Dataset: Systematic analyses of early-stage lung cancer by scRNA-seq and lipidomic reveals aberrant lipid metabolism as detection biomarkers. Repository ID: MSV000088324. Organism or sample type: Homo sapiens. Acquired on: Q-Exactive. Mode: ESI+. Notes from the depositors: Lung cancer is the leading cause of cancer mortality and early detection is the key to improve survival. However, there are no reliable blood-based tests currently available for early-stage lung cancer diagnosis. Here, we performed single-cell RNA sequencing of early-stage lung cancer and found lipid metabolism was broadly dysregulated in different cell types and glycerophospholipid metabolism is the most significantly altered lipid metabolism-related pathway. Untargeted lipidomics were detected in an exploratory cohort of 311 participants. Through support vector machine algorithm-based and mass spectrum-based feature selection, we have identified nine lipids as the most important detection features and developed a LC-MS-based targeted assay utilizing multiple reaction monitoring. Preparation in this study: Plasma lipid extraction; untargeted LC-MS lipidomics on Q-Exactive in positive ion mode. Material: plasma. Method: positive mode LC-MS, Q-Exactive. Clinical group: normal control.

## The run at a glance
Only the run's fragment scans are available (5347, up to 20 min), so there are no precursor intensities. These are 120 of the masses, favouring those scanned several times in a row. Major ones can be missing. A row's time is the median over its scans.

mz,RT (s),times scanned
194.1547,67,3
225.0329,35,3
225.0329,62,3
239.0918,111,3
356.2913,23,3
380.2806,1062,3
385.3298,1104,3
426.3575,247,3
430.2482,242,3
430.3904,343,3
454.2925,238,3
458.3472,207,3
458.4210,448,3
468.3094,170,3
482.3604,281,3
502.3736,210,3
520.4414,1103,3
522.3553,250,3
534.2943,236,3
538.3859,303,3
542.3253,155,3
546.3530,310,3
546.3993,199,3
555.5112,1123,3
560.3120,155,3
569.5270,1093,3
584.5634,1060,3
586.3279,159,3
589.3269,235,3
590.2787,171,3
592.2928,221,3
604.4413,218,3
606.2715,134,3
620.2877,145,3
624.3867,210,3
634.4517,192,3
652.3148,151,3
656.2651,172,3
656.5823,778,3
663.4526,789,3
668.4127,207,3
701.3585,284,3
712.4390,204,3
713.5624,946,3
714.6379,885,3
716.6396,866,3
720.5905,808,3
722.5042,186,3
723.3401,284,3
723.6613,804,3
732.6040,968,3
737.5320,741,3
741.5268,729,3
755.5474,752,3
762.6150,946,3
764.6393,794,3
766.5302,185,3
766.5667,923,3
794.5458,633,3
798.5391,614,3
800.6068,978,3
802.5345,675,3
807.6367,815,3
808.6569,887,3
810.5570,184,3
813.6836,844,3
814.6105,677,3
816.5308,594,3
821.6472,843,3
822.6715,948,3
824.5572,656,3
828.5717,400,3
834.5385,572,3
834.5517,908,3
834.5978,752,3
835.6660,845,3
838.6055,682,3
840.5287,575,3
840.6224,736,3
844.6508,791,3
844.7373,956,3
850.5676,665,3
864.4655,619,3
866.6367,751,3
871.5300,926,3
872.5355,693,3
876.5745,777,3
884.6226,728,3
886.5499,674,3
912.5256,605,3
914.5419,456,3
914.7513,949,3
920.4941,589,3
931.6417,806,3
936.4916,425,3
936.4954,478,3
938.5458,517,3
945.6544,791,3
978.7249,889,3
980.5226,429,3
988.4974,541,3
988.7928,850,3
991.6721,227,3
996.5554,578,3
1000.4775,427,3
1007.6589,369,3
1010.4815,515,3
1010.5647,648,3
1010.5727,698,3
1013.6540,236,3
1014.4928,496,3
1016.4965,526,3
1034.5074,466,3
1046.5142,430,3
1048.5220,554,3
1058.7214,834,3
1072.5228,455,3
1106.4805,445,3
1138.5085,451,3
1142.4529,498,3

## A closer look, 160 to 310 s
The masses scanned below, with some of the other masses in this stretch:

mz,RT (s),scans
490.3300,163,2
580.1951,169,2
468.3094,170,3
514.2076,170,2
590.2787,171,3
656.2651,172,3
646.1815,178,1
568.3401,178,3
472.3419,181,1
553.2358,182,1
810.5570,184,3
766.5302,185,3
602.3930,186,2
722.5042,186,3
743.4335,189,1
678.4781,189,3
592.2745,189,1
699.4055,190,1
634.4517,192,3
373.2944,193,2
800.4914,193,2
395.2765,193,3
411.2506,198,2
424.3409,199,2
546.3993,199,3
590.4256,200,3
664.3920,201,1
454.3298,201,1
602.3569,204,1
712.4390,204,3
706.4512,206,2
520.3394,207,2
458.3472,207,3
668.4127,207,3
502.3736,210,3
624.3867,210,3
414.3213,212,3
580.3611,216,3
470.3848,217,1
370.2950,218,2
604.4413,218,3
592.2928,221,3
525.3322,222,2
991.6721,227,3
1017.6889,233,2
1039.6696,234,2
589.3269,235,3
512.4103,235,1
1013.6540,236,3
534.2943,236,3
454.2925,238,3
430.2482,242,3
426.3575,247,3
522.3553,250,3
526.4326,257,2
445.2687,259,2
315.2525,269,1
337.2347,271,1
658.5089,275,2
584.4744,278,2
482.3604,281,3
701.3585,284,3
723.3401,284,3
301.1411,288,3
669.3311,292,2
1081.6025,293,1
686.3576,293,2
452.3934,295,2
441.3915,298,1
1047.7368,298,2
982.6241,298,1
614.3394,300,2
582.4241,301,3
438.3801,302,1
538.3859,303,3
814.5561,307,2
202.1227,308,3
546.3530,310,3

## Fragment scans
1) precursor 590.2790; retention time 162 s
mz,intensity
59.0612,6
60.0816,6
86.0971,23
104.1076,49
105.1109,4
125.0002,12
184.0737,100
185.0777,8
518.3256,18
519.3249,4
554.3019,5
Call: Ranked ion formulas (unconfirmed): C32H45KN3O3S+, score 0.58. If right, neutral C32H45N3O3S, [M+K]+. Assuming C32H45KN3O3S+: assigned product ions: 125.0002 C4H6KO2+, 104.1076 C5H14NO+, 86.0971 C5H12N+. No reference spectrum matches.

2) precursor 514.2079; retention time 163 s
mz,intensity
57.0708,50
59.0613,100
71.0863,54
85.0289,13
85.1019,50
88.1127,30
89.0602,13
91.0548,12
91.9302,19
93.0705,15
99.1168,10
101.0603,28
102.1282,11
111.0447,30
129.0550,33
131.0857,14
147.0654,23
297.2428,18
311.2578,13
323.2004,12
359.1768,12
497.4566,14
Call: Fragments with one fitting formula: 88.1127 C5H14N+, 85.1019 C6H13+, 71.0863 C5H11+, 59.0613 C2H7N2+, 57.0708 C4H9+. No confident formula. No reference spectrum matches.

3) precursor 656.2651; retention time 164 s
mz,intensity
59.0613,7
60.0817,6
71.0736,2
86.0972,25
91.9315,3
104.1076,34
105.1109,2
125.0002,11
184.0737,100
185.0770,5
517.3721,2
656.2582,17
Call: Fragments with one fitting formula: 104.1076 C5H14NO+, 86.0972 C5H12N+, 60.0817 C3H10N+, 59.0613 C2H7N2+. No confident formula. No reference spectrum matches.

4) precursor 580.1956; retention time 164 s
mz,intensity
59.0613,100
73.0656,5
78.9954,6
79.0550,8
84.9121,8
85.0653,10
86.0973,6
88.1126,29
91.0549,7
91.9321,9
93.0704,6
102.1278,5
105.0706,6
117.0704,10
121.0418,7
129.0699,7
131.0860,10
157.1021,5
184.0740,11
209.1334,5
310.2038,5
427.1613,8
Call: Fragments with one fitting formula: 131.0860 C10H11+, 117.0704 C9H9+, 88.1126 C5H14N+, 79.0550 C6H7+, 59.0613 C2H7N2+. No confident formula. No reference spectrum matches.

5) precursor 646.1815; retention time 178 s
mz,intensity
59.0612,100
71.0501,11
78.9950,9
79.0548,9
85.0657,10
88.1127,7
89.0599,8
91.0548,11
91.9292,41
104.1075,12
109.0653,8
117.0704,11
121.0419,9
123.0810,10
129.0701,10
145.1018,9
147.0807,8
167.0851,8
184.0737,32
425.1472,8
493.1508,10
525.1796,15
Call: Fragments with one fitting formula: 117.0704 C9H9+, 104.1075 C5H14NO+, 91.0548 C7H7+, 71.0501 C4H7O+, 59.0612 C2H7N2+. No confident formula. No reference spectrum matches.

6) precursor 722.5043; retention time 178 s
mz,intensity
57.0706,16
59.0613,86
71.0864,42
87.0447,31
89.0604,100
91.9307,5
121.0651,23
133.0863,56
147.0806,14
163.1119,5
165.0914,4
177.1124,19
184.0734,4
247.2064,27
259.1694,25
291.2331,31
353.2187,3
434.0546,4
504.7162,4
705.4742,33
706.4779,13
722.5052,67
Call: Assigned product ions: 133.0863 C6H13O3+, 89.0604 C4H9O2+, 71.0864 C5H11+. [M+NH4]+ of C37H68O12; a weak lead is CCCCCCCCCc1ccc(OCCOCCOCCOCCOCCOCCOCCOCCOCCOCCOCCO)cc1 or something close to it. Estimated probability 0.53. Likely class: Phenol ethers.
Possible structures for C37H68O12 [M+NH4]+ (probability): CCCCCCCCCc1ccc(OCCOCCOCCOCCOCCOCCOCCOCCOCCOCCOCCO)cc1 (35%) | CCCCCCC(C)(C)c1ccc(OCCOCCOCCOCCOCCOCCOCCOCCOCCOCCOCCO)cc1 (11%) | CCC(C)CCC(CC)c1ccc(OCCOCCOCCOCCOCCOCCOCCOCCOCCOCCOCCO)cc1 (7%) | something else (47%)

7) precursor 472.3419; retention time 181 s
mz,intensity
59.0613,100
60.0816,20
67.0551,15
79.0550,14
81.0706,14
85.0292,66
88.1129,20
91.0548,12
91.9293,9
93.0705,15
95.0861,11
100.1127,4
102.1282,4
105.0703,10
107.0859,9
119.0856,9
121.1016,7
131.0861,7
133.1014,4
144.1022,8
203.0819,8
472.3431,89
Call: Assigned product ions: 88.1129 C5H14N+, 85.0292 C4H5O2+. Ion formula C29H46NO4+; adduct and structure open. Estimated probability 0.95. Likely class: Fatty Acyls.

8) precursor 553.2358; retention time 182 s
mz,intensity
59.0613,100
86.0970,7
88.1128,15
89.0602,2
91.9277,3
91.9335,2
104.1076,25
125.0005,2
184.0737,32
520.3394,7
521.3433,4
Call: Fragments with one fitting formula: 104.1076 C5H14NO+, 88.1128 C5H14N+, 86.0970 C5H12N+, 59.0613 C2H7N2+. No confident formula. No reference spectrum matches.

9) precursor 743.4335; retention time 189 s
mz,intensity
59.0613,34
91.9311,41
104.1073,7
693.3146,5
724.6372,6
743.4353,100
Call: Appears at about the same time as scan 6, and the two masses fit one molecule, C37H68O12, as [M+NH4]+ there and [M+K]+ here. That would make the ion C37H68KO12+.

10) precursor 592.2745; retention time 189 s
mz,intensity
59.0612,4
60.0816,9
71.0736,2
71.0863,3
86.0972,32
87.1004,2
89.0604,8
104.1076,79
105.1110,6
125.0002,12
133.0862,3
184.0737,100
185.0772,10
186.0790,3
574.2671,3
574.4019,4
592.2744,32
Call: Fragments with one fitting formula: 104.1076 C5H14NO+, 89.0604 C4H9O2+, 86.0972 C5H12N+, 60.0816 C3H10N+. No confident formula. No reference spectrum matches.

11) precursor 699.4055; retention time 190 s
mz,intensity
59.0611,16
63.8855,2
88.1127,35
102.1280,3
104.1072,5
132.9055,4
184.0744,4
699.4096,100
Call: Tentative composition C35H64KO11+. This ion alone may not settle the call.

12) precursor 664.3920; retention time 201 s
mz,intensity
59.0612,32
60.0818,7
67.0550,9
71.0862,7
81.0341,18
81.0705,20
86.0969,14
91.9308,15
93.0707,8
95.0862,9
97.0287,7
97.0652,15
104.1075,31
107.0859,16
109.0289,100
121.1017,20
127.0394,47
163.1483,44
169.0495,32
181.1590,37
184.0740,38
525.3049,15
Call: Fragments with one fitting formula: 121.1017 C9H13+, 107.0859 C8H11+, 104.1075 C5H14NO+, 81.0705 C6H9+, 59.0612 C2H7N2+. No confident formula. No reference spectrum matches.

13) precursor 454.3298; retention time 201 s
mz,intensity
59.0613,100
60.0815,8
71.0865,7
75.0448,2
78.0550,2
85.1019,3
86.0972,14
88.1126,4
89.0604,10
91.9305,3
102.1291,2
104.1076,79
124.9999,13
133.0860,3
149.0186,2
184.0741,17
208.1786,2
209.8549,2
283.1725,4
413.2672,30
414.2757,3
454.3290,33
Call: Fragment formulas: 104.1076 C5H14NO+, 86.0972 C5H12N+. Ion formula C22H49NO6P+; adduct and structure open. Estimated probability 0.99. Likely class: Glycerophospholipids.

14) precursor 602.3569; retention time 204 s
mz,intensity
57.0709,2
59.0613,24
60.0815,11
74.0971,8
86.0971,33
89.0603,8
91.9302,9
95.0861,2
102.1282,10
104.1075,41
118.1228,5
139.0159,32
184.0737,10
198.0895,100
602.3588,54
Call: Fragments with one fitting formula: 104.1075 C5H14NO+, 102.1282 C6H16N+, 86.0971 C5H12N+, 60.0815 C3H10N+, 59.0613 C2H7N2+. No confident formula. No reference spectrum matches.

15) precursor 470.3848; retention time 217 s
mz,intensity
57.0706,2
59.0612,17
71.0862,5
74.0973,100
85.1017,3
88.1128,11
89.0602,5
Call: Fragments with one fitting formula: 89.0602 C4H9O2+, 88.1128 C5H14N+, 74.0973 C4H12N+, 59.0612 C2H7N2+. No confident formula. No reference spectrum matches.

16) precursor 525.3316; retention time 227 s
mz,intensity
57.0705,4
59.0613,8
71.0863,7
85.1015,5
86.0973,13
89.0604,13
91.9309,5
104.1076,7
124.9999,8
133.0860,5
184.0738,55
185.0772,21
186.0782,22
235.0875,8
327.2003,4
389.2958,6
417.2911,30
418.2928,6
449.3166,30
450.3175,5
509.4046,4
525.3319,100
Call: Fragments with one fitting formula: 104.1076 C5H14NO+, 89.0604 C4H9O2+, 86.0973 C5H12N+, 71.0863 C5H11+, 59.0613 C2H7N2+. No confident formula. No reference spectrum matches.

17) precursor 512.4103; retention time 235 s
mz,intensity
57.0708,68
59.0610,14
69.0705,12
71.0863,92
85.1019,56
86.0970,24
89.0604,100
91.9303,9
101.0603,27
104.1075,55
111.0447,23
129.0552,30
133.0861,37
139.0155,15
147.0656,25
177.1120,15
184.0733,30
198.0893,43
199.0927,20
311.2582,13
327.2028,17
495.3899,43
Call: Assigned ions: 89.0604 C4H9O2+, 85.1019 C6H13+, 71.0863 C5H11+, 57.0708 C4H9+. Tentative composition C26H58NO8+. Estimated probability 0.77.

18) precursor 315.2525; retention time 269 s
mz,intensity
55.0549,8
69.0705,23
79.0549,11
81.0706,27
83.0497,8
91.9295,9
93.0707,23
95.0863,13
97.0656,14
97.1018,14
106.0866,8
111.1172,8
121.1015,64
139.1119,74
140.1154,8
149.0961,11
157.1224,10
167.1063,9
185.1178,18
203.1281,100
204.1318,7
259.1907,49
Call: The precursor loses C4H8 (butene) to 259.1907. C18H34O4, seen as [M+H]+. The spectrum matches Dibutyl sebacate, CCCCOC(=O)CCCCCCCCC(=O)OCCCC (MSI level 2). Belongs to Lipids and lipid-like molecules / Fatty Acyls.

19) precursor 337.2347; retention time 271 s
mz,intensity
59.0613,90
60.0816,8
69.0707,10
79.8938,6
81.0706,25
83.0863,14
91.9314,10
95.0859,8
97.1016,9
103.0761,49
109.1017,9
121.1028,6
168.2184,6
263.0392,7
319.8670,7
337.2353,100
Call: Appears at about the same time as scan 18, and the two masses fit one molecule, C18H34O4, as [M+H]+ there and [M+Na]+ here. That would make the ion C18H34NaO4+.

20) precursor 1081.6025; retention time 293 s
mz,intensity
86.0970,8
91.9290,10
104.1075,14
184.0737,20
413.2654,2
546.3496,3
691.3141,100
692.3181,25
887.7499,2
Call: Fragments with one fitting formula: 104.1075 C5H14NO+, 86.0970 C5H12N+. No confident formula. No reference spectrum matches.

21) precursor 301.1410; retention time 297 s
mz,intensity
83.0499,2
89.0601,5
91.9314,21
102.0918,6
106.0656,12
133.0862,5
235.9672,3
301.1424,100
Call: Fragments with one fitting formula: 106.0656 C7H8N+, 89.0601 C4H9O2+. No confident formula. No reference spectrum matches.

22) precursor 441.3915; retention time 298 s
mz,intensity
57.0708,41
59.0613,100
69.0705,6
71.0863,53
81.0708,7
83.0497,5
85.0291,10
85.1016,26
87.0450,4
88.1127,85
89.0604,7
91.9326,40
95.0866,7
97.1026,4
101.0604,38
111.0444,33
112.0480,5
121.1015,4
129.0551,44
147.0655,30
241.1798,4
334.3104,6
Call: Fragment formulas: 129.0551 C6H9O3+, 71.0863 C5H11+, 57.0708 C4H9+. Likely formula C27H52O4 ([M+H]+, ion C27H53O4+). Estimated probability 0.88. Likely class: Fatty Acyls.
Possible structures for C27H52O4 [M+H]+ (probability): CCCCCCCCCCCCCOC(=O)CCCCC(=O)OCCCCCCCC (in silico) (14%) | something else (86%)

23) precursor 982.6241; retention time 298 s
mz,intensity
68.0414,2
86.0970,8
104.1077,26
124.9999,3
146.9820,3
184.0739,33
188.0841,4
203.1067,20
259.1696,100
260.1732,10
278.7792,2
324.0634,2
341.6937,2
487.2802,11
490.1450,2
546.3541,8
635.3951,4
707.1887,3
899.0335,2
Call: Fragments with one fitting formula: 104.1077 C5H14NO+, 86.0970 C5H12N+. No confident formula. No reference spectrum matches.

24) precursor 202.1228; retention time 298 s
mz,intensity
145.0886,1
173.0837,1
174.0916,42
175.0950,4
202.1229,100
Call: Mass differences fit C2H4 to 174.0916. Tentatively 6-ethoxy-2,4-dimethylquinoline, CCOc1ccc2nc(C)cc(C)c2c1 (C13H15NO, [M+H]+). Estimated probability 0.67. Likely class: Quinolines and derivatives.
Possible structures for C13H15NO [M+H]+ (probability): 6-ethoxy-2,4-dimethylquinoline, CCOc1ccc2nc(C)cc(C)c2c1 (67%) | something else (33%)

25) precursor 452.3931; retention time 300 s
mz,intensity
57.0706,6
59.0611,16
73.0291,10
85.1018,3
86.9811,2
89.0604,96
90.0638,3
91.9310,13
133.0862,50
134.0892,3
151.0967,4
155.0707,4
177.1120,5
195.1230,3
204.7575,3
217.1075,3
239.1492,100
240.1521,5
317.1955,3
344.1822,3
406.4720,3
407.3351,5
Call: [M+NH4]+ of C24H50O6; a weak lead is CCCCCCCCCCCCCCOCCOCCOCCOCCOCCO or something close to it. Estimated probability 0.57. Likely class: Organooxygen compounds.

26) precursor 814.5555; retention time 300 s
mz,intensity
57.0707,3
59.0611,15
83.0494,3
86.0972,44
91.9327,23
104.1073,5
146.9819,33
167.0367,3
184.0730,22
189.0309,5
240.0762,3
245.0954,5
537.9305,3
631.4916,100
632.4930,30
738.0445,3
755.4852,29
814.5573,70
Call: Mass differences fit C3H9N to 755.4852. A weak lead: PC 34:1;O2, C42H82NO10P, [M+Na]+. A better scan would help confirm this. Estimated probability 0.67.

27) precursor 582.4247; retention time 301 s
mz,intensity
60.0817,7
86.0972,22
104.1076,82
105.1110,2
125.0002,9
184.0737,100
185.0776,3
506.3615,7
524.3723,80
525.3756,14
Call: Fragments with one fitting formula: 104.1076 C5H14NO+, 86.0972 C5H12N+, 60.0817 C3H10N+. No confident formula. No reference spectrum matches.

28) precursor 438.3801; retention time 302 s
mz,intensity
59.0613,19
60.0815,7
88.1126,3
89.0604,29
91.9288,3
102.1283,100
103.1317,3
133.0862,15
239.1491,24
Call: Tentative composition C23H52NO6+. Estimated probability 0.76. Likely class: Organooxygen compounds.

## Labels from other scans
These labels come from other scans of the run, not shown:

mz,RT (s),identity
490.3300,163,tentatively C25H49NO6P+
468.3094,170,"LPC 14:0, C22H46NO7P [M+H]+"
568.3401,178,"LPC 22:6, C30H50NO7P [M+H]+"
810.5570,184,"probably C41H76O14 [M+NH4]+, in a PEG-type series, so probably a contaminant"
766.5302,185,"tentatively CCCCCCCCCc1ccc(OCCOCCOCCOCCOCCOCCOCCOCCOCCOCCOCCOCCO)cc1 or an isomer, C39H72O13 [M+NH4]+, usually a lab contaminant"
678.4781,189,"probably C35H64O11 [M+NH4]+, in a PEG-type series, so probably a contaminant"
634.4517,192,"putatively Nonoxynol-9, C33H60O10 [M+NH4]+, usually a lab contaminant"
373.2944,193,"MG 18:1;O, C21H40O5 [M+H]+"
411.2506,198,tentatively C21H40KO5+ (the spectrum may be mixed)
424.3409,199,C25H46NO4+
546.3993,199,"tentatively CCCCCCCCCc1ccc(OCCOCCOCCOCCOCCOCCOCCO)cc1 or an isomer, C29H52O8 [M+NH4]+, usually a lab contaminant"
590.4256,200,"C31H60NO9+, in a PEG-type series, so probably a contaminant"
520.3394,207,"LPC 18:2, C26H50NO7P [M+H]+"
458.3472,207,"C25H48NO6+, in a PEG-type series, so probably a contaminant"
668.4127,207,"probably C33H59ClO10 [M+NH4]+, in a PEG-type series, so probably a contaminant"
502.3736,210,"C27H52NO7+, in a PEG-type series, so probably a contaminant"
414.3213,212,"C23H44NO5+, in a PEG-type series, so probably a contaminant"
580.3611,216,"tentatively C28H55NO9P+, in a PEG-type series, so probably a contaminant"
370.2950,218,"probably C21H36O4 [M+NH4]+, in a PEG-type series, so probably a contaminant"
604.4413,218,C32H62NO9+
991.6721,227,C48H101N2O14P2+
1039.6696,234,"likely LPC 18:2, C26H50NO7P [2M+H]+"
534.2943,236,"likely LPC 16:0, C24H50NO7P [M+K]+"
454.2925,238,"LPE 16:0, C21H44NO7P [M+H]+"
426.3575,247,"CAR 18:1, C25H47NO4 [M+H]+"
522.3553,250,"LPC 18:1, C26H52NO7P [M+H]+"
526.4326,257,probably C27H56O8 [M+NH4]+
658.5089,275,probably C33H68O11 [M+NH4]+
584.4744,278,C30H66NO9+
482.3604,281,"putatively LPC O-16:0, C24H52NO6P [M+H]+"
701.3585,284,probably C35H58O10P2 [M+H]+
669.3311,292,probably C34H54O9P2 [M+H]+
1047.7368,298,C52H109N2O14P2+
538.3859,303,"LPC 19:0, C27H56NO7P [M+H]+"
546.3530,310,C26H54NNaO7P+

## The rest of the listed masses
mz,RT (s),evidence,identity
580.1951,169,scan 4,no label
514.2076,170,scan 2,no label
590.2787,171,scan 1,no label
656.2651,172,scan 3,no label
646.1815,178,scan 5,no label
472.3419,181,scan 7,C29H46NO4+
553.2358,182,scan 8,no label
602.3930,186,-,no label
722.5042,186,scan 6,"tentatively CCCCCCCCCc1ccc(OCCOCCOCCOCCOCCOCCOCCOCCOCCOCCOCCO)cc1 or an isomer, C37H68O12 [M+NH4]+, usually a lab contaminant"
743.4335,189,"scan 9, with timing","probably [M+K]+ of the molecule that gives 722.5042 (C37H68O12), usually a lab contaminant"
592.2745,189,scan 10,no label
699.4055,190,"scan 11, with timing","probably [M+K]+ of the molecule that gives 678.4781 (C35H64O11), in a PEG-type series, so probably a contaminant"
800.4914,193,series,"probably an ethoxylated polymer, one of a series 44.026 Da apart in neutral mass"
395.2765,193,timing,probably [M+Na]+ of the molecule that gives 373.2944 (MG 18:1;O)
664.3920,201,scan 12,no label
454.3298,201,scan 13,C22H49NO6P+
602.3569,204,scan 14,no label
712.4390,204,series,"probably an ethoxylated polymer, one of a series 44.026 Da apart in neutral mass"
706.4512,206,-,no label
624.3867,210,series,"probably an ethoxylated polymer, one of a series 44.026 Da apart in neutral mass"
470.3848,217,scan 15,no label
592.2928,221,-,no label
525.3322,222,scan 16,no label
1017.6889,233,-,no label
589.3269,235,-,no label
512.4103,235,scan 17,tentatively C26H58NO8+
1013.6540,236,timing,probably [2M+Na]+ of the molecule that gives 534.2943 (likely LPC 16:0)
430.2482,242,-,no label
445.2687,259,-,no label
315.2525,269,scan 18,"putatively Dibutyl sebacate, C18H34O4 [M+H]+, usually a lab contaminant"
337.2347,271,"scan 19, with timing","probably [M+Na]+ of the molecule that gives 315.2525 (putatively Dibutyl sebacate), usually a lab contaminant"
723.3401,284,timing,probably [M+Na]+ of the molecule that gives 701.3585 (C35H58O10P2)
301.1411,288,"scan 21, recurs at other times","no label (perhaps background, or a peak's tail)"
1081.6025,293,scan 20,no label
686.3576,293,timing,probably [M+NH4]+ of the molecule that gives 669.3311 (C34H54O9P2)
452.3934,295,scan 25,"tentatively CCCCCCCCCCCCCCOCCOCCOCCOCCOCCO or an isomer, C24H50O6 [M+NH4]+, usually a lab contaminant"
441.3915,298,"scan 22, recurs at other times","probably C27H52O4 [M+H]+ (perhaps background, or a peak's tail)"
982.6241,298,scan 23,no label
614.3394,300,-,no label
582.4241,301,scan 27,no label
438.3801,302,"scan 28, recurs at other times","tentatively C23H52NO6+ (perhaps background, or a peak's tail)"
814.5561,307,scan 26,"tentatively PC 34:1;O2, C42H82NO10P [M+Na]+"
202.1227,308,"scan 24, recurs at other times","tentatively 6-ethoxy-2,4-dimethylquinoline, C13H15NO [M+H]+ (perhaps background, or a peak's tail)"

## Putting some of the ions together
- At 186 s, 2 masses probably come from one molecule, tentatively CCCCCCCCCc1ccc(OCCOCCOCCOCCOCCOCCOCCOCCOCCOCCOCCO)cc1 or an isomer (C37H68O12), usually a lab contaminant: 722.5042 [M+NH4]+ and 743.4335 [M+K]+.
- At 189 s, 2 masses probably come from one molecule, C35H64O11, in a PEG-type series, so probably a contaminant: 678.4781 [M+NH4]+ and 699.4055 [M+K]+.
- At 193 s, 2 masses probably come from one molecule, MG 18:1;O (C21H40O5): 373.2944 [M+H]+ and 395.2765 [M+Na]+.
- At 236 s, 2 masses probably come from one molecule, likely LPC 16:0 (C24H50NO7P): 534.2943 [M+K]+ and 1013.6540 [2M+Na]+.
- At 269 s, 2 masses probably come from one molecule, putatively Dibutyl sebacate (C18H34O4), usually a lab contaminant: 315.2525 [M+H]+ and 337.2347 [M+Na]+.
- At 284 s, 2 masses probably come from one molecule, C35H58O10P2: 701.3585 [M+H]+ and 723.3401 [M+Na]+.
- At 292 s, 2 masses probably come from one molecule, C34H54O9P2: 669.3311 [M+H]+ and 686.3576 [M+NH4]+.